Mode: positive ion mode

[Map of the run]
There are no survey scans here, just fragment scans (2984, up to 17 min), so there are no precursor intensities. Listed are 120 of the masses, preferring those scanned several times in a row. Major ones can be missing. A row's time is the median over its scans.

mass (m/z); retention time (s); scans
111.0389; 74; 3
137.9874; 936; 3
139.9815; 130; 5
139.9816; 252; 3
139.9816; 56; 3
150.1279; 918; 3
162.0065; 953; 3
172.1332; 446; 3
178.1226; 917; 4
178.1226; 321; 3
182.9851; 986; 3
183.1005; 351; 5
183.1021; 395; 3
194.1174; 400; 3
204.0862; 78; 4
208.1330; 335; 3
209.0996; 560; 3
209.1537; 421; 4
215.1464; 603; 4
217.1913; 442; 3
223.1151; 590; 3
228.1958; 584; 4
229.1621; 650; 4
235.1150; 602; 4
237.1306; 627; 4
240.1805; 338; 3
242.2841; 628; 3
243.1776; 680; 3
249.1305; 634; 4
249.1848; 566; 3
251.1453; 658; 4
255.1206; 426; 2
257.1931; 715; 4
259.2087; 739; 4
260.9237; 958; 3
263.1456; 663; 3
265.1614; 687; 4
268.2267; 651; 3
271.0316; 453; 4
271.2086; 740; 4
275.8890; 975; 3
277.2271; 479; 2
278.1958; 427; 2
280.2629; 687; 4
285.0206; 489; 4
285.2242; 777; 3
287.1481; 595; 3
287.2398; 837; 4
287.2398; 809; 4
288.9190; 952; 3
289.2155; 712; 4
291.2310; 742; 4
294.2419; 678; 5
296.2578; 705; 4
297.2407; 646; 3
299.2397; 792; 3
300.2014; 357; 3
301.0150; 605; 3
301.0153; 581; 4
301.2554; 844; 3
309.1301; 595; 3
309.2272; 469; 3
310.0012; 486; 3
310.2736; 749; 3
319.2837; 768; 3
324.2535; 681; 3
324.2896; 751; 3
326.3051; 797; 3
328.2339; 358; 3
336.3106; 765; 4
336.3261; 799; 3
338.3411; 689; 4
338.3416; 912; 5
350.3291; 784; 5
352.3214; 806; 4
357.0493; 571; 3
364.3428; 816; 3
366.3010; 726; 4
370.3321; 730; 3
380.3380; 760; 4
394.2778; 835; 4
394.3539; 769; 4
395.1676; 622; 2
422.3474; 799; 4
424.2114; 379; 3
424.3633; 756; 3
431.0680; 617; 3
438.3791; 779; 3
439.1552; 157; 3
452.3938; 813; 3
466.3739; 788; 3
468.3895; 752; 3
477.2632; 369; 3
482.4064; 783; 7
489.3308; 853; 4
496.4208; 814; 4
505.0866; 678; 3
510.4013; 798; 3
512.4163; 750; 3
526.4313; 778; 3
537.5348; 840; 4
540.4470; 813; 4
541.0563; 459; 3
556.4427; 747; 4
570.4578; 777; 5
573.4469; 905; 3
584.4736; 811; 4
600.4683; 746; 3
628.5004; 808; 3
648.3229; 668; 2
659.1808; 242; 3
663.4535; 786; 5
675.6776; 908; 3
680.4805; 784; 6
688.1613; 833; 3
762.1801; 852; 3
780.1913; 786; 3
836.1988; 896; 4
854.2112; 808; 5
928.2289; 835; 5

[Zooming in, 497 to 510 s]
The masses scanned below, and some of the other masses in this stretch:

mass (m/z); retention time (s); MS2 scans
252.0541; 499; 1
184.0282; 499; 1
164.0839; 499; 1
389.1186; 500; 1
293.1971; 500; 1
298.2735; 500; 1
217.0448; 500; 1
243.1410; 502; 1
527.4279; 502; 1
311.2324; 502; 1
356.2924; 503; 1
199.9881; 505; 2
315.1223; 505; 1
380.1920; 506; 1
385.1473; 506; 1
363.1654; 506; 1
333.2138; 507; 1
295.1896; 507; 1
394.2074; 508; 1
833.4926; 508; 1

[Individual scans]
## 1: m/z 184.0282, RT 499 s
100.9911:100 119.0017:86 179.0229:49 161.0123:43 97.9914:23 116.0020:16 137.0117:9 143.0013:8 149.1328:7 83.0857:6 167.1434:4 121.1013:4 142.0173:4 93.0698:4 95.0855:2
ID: No confident formula. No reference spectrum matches.

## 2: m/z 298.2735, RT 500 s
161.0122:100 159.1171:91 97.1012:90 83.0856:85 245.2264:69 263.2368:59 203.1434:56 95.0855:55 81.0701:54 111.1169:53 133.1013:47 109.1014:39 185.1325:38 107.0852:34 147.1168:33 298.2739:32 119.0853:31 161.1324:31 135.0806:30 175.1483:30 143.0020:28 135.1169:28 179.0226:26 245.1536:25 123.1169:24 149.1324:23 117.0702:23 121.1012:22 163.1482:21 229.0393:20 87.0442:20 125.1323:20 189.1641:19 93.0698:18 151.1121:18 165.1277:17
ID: Ion formula C18H36NO2+; adduct and structure open.
Assigned peaks: 81.0701 = C6H9+; 83.0856 = C6H11+; 87.0442 = C4H7O2+; 93.0698 = C7H9+; 95.0855 = C7H11+; 97.1012 = C7H13+; 107.0852 = C8H11+; 109.1014 = C8H13+; 111.1169 = C8H15+; 117.0702 = C9H9+; 119.0853 = C9H11+; 121.1012 = C9H13+; 123.1169 = C9H15+; 125.1323 = C9H17+; 133.1013 = C10H13+; 135.0806 = C9H11O+; 135.1169 = C10H15+; 147.1168 = C11H15+; 149.1324 = C11H17+; 151.1121 = C10H15O+; 159.1171 = C12H15+; 161.1324 = C12H17+; 163.1482 = C12H19+; 245.2264 = C18H29+; 263.2368 = C18H31O+; 298.2739 = precursor

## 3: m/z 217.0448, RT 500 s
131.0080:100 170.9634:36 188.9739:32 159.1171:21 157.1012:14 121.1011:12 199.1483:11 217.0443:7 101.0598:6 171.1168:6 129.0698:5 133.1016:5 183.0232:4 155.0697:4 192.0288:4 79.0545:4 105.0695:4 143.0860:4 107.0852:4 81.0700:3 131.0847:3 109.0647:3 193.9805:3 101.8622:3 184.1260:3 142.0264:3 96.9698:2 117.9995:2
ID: Small ions: 129.0698 C10H9+. No confident formula. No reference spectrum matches.

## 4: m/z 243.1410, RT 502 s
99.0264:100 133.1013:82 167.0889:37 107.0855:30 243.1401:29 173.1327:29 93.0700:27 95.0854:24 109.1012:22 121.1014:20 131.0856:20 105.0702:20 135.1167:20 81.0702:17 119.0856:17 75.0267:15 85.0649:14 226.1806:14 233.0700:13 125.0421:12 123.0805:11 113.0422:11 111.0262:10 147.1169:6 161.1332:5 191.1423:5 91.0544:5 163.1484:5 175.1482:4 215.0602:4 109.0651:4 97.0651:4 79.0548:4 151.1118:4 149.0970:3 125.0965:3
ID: Ion formula C13H23O2S+; adduct and structure open.
Assigned peaks: 75.0267 = C3H7S+; 81.0702 = C6H9+; 85.0649 = C5H9O+; 91.0544 = C7H7+; 93.0700 = C7H9+; 95.0854 = C7H11+; 99.0264 = C5H7S+; 105.0702 = C8H9+; 107.0855 = C8H11+; 109.1012 = C8H13+; 111.0262 = C6H7S+; 113.0422 = C6H9S+; 119.0856 = C9H11+; 121.1014 = C9H13+; 123.0805 = C8H11O+; 125.0421 = C7H9S+; 131.0856 = C10H11+; 133.1013 = C10H13+; 135.1167 = C10H15+; 147.1169 = C11H15+; 161.1332 = C12H17+; 163.1484 = C12H19+; 167.0889 = C10H15S+; 173.1327 = C13H17+; 175.1482 = C13H19+; 191.1423 = C13H19O+; 243.1401 = precursor

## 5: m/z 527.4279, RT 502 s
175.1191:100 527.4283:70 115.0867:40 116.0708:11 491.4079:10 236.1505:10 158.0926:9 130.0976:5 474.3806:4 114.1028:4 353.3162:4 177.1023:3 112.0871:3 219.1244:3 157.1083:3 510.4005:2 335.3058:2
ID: Ion C27H55N6O4+, likely [M+H]+ of C27H54N6O4; structure open.
Assigned peaks: 114.1028 = C5H12N3+; 115.0867 = C5H11N2O+; 116.0708 = C5H10NO2+; 130.0976 = C5H12N3O+; 158.0926 = C6H12N3O2+; 175.1191 = C6H15N4O2+; 236.1505 = C11H18N5O+; 474.3806 = C27H48N5O2+; 491.4079 = C27H51N6O2+; 527.4283 = precursor
Ranked candidates for C27H54N6O4 [M+H]+: CC(C)CCCCCCCCCCCCC(=O)NC(CCCN)C(=O)NC(CCCNC(=N)N)C(=O)O (in silico) 7%; CC(C)CCCCCCCCCCCC(=O)NC(CCCCN)C(=O)NC(CCCNC(=N)N)C(=O)O (in silico) 5%; CCC(C)CCCCCCCCCCC(=O)NC(CCCCN)C(=O)NC(CCCNC(=N)N)C(=O)O (in silico) 3%; other 85%

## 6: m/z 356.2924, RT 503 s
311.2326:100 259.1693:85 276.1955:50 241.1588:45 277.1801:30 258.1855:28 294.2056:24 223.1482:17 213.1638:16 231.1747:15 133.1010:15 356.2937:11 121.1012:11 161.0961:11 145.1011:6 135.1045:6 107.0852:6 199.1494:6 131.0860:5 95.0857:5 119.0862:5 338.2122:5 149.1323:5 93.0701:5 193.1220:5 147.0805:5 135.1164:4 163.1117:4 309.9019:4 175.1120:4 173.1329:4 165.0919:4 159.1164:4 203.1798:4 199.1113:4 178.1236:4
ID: Small ions: 145.1011 C11H13+, 133.1010 C10H13+, 131.0860 C10H11+, 121.1012 C9H13+, 119.0862 C9H11+, 107.0852 C8H11+, 95.0857 C7H11+. No confident formula. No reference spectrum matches.

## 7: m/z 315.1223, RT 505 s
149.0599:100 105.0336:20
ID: [M+H]+ of C18H18O5, probably Diethylene glycol dibenzoate, O=C(OCCOCCOC(=O)c1ccccc1)c1ccccc1.
Assigned peaks: 105.0336 = C7H5O+ benzoyl; 149.0599 = C9H9O2+ (*CCOC(=O)c1ccccc1)
Ranked candidates for C18H18O5 [M+H]+: Diethylene glycol dibenzoate, O=C(OCCOCCOC(=O)c1ccccc1)c1ccccc1 78%; other 22%

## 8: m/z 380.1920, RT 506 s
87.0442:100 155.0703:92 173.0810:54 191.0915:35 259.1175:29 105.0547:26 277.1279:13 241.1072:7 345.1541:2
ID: [M+NH4]+ of C16H26O9, probably CC(O)CC(=O)OC(C)CC(=O)OC(C)CC(=O)OC(C)CC(=O)O. Likely class: Carboxylic acids and derivatives.
Assigned peaks: 87.0442 = C4H7O2+; 105.0547 = C4H9O3+; 155.0703 = C8H11O3+; 173.0810 = C8H13O4+; 191.0915 = C8H15O5+; 259.1175 = C12H19O6+; 277.1279 = C12H21O7+
Ranked candidates for C16H26O9 [M+NH4]+: CC(O)CC(=O)OC(C)CC(=O)OC(C)CC(=O)OC(C)CC(=O)O 71%; other 29%

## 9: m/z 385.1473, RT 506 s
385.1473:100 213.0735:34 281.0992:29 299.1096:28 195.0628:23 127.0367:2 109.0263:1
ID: Appears at about the same time as scan 8, and together they fit one molecule, C16H26O9, as [M+NH4]+ there and [M+Na]+ here. [M+Na]+ of C16H26O9, probably CC(O)CC(=O)OC(C)CC(=O)OC(C)CC(=O)OC(C)CC(=O)O. Likely class: Carboxylic acids and derivatives.
Assigned peaks: 127.0367 = C4H8NaO3+; 195.0628 = C8H12NaO4+; 213.0735 = C8H14NaO5+; 281.0992 = C12H18NaO6+; 299.1096 = C12H20NaO7+; 385.1473 = precursor
Ranked candidates for C16H26O9 [M+Na]+: CC(O)CC(=O)OC(C)CC(=O)OC(C)CC(=O)OC(C)CC(=O)O 78%; other 22%

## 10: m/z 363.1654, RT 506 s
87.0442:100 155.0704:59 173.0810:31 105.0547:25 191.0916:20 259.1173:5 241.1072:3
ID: Appears at about the same time as scan 8, and together they fit one molecule, C16H26O9, as [M+NH4]+ there and [M+H]+ here. Tentatively CC(O)CC(=O)OC(C)CC(=O)OC(C)CC(=O)OC(C)CC(=O)O (C16H26O9, [M+H]+).
Assigned peaks: 87.0442 = C4H7O2+; 105.0547 = C4H9O3+; 155.0704 = C8H11O3+; 173.0810 = C8H13O4+; 191.0916 = C8H15O5+; 259.1173 = C12H19O6+
Ranked candidates for C16H26O9 [M+H]+: CC(O)CC(=O)OC(C)CC(=O)OC(C)CC(=O)OC(C)CC(=O)O 64%; other 36%

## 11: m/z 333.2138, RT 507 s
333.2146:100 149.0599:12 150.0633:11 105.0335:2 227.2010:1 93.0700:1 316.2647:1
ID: Small ions: 93.0700 C7H9+. Candidate ion formulas, none certain: C14H29N4O5+ 0.21. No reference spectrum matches.

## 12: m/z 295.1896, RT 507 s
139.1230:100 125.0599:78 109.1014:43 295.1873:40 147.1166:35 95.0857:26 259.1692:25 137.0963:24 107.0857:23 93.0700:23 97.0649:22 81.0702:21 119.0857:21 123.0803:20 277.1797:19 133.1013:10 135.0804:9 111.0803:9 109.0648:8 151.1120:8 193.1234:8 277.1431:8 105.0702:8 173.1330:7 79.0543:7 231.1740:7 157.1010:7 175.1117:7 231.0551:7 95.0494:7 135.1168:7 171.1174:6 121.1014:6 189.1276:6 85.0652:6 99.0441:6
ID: Ion C17H27O4+, likely [M+H]+ of C17H26O4; structure open.
Assigned peaks: 79.0543 = C6H7+; 81.0702 = C6H9+; 85.0652 = C5H9O+; 93.0700 = C7H9+; 95.0494 = C6H7O+; 95.0857 = C7H11+; 97.0649 = C6H9O+; 99.0441 = C5H7O2+; 105.0702 = C8H9+; 107.0857 = C8H11+; 109.0648 = C7H9O+; 109.1014 = C8H13+; 111.0803 = C7H11O+; 119.0857 = C9H11+; 121.1014 = C9H13+; 123.0803 = C8H11O+; 125.0599 = C7H9O2+; 133.1013 = C10H13+; 135.0804 = C9H11O+; 135.1168 = C10H15+; 137.0963 = C9H13O+; 147.1166 = C11H15+; 151.1120 = C10H15O+; 157.1010 = C12H13+; 173.1330 = C13H17+; 175.1117 = C12H15O+; 189.1276 = C13H17O+; 193.1234 = C12H17O2+; 231.1740 = C16H23O+; 259.1692 = C17H23O2+; 277.1797 = C17H25O3+; 295.1873 = precursor

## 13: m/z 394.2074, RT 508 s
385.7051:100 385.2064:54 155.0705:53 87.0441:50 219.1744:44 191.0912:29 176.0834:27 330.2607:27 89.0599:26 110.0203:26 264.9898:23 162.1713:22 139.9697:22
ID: Small ions: 162.1713 C6H20N5+, 155.0705 C8H11O3+, 89.0599 C4H9O2+, 87.0441 C4H7O2+. Possible markers: 89.0599 (polyethylene glycol unit). No confident formula. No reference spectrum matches.

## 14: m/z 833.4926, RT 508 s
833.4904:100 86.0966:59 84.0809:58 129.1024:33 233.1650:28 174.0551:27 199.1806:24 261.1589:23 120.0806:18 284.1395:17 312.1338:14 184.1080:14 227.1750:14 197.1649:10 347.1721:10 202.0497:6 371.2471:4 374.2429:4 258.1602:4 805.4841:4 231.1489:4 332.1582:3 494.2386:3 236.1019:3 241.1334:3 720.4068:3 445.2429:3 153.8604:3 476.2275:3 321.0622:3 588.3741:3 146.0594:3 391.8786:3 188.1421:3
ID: Ion C44H65N8O8+, likely [M+H]+ of C44H64N8O8; structure open. Likely class: Carboxylic acids and derivatives.
Assigned peaks: 84.0809 = C5H10N+; 86.0966 = C5H12N+; 120.0806 = C8H10N+; 129.1024 = C6H13N2O+; 146.0594 = C9H8NO+; 174.0551 = C10H8NO2+; 184.1080 = C8H14N3O2+; 197.1649 = C11H21N2O+; 199.1806 = C11H23N2O+; 202.0497 = C11H8NO3+; 227.1750 = C12H23N2O2+; 231.1489 = C14H19N2O+; 233.1650 = C14H21N2O+; 241.1334 = C15H17N2O+; 258.1602 = C15H20N3O+; 261.1589 = C15H21N2O2+; 284.1395 = C16H18N3O2+; 312.1338 = C17H18N3O3+; 371.2471 = C26H31N2+; 374.2429 = C21H32N3O3+; 720.4068 = C38H54N7O7+; 833.4904 = precursor

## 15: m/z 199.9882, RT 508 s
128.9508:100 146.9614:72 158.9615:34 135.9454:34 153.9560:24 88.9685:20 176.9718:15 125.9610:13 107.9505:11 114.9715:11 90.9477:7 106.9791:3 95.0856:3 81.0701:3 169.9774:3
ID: Reads as inorganic or metal-containing ion.

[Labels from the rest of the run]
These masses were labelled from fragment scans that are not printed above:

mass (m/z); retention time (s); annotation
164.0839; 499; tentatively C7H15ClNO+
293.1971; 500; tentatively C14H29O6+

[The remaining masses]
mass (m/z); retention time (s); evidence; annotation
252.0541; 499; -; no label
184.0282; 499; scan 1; no label
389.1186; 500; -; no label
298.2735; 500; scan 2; C18H36NO2+
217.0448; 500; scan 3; no label
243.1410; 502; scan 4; C13H23O2S+
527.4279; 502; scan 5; probably C27H54N6O4 [M+H]+
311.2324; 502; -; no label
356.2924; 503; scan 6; no label
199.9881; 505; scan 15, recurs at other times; probably an inorganic or metal-containing ion (perhaps background, or a peak's tail)
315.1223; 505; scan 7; likely Diethylene glycol dibenzoate, C18H18O5 [M+H]+, usually a lab contaminant
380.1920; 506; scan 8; likely CC(O)CC(=O)OC(C)CC(=O)OC(C)CC(=O)OC(C)CC(=O)O, C16H26O9 [M+NH4]+
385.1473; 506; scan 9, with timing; probably [M+Na]+ of the molecule that gives 380.1920 (C16H26O9)
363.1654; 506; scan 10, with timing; probably [M+H]+ of the molecule that gives 380.1920 (C16H26O9)
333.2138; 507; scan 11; no label
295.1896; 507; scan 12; probably C17H26O4 [M+H]+
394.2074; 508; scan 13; no label
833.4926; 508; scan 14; probably C44H64N8O8 [M+H]+

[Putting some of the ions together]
- At 506 s, 3 masses probably come from one molecule, likely CC(O)CC(=O)OC(C)CC(=O)OC(C)CC(=O)OC(C)CC(=O)O (C16H26O9): 380.1920 [M+NH4]+, 363.1654 [M+H]+ and 385.1473 [M+Na]+.